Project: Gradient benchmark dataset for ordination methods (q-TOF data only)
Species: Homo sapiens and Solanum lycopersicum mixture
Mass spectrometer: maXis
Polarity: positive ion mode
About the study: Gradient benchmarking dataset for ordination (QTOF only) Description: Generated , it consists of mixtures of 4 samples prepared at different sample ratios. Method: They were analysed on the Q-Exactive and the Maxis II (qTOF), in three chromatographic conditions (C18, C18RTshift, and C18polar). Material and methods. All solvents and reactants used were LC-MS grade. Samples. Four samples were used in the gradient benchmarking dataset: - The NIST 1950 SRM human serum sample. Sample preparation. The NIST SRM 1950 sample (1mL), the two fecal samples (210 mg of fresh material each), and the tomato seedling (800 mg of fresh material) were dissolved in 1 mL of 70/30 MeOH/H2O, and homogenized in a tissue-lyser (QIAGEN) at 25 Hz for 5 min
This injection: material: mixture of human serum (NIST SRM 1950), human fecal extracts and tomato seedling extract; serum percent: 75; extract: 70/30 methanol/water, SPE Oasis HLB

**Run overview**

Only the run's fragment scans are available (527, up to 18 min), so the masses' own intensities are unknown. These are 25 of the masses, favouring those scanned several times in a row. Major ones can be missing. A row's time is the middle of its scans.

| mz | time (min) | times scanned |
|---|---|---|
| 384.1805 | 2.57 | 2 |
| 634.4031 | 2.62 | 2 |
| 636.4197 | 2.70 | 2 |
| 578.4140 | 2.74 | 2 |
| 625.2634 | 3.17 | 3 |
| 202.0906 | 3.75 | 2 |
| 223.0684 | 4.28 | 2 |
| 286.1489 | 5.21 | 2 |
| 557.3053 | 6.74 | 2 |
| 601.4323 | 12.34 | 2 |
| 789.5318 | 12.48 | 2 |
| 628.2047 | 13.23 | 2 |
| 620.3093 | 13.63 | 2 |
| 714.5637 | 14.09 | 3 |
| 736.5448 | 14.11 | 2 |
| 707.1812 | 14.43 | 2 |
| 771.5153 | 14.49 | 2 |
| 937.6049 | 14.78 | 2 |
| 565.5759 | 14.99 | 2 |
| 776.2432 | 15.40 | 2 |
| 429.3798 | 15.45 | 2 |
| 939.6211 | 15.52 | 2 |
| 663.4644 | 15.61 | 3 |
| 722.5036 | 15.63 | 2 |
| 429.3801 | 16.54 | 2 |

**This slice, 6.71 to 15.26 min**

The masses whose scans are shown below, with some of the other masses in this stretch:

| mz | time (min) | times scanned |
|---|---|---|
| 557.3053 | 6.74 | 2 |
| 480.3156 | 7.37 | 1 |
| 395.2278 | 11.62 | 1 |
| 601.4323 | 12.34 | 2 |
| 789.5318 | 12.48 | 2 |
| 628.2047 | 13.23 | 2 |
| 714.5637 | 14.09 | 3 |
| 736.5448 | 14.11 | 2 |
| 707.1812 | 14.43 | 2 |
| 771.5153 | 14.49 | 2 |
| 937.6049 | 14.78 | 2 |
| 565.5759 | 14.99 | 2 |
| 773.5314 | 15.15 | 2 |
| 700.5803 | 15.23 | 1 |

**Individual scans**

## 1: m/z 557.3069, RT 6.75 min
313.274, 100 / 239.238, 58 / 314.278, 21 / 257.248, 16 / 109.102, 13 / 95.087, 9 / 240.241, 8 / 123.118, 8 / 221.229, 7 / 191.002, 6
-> Tentatively the lipid SQMG 16:0 (C25H48O11S, [M+H]+). (p = 0.66).
Assigned peaks:
313.274 = C19H37O3+
257.248 = C16H33O2+
239.238 = C16H31O+
123.118 = C9H15+
109.102 = C8H13+
95.087 = C7H11+

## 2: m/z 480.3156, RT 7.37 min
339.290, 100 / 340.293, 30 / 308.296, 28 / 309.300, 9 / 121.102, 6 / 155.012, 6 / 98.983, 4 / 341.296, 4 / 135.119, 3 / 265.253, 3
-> Tentatively the lipid LPE 18:1 (C23H46NO7P, [M+H]+). (p = 0.62).
Assigned peaks:
339.290 = C21H39O3+
308.296 = C20H38NO+
121.102 = C9H13+
98.983 = H4O4P+

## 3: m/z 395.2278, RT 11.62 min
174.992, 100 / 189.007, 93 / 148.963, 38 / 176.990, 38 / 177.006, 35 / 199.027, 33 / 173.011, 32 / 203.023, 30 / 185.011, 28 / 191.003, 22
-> Reads as calcium adduct ion (CaC15H37N3O6+). (p = 0.77)

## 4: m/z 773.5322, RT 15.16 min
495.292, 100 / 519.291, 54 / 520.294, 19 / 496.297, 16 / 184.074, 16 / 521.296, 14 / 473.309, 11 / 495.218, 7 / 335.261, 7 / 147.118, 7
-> Tentative composition C42H78O10P+.

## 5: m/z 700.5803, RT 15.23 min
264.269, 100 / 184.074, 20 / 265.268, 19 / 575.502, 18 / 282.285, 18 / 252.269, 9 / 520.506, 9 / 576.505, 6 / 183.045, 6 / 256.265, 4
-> C40H78NO8+; most likely C40H77NO8 as [M+H]+. No structure assigned. (p = 0.95).
Assigned peaks:
575.502 = C37H67O4+
520.506 = C34H66NO2+
264.269 = C18H34N+
252.269 = C17H34N+
183.045 = C12H7O2+

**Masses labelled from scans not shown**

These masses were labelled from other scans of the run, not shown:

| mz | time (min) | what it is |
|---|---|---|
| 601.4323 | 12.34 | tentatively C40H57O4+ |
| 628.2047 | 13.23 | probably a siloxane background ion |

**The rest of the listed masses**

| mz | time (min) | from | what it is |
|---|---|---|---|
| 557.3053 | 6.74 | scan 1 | tentatively SQMG 16:0, C25H48O11S [M+H]+ |
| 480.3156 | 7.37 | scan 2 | tentatively LPE 18:1, C23H46NO7P [M+H]+ |
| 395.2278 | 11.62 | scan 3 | probably a calcium adduct ion |
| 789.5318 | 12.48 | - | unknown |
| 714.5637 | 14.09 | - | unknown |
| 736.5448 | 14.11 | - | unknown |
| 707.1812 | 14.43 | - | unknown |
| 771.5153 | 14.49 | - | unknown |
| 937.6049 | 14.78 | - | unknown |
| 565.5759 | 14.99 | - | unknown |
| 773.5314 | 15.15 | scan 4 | tentatively C42H78O10P+ |
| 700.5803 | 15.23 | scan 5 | probably C40H77NO8 [M+H]+ |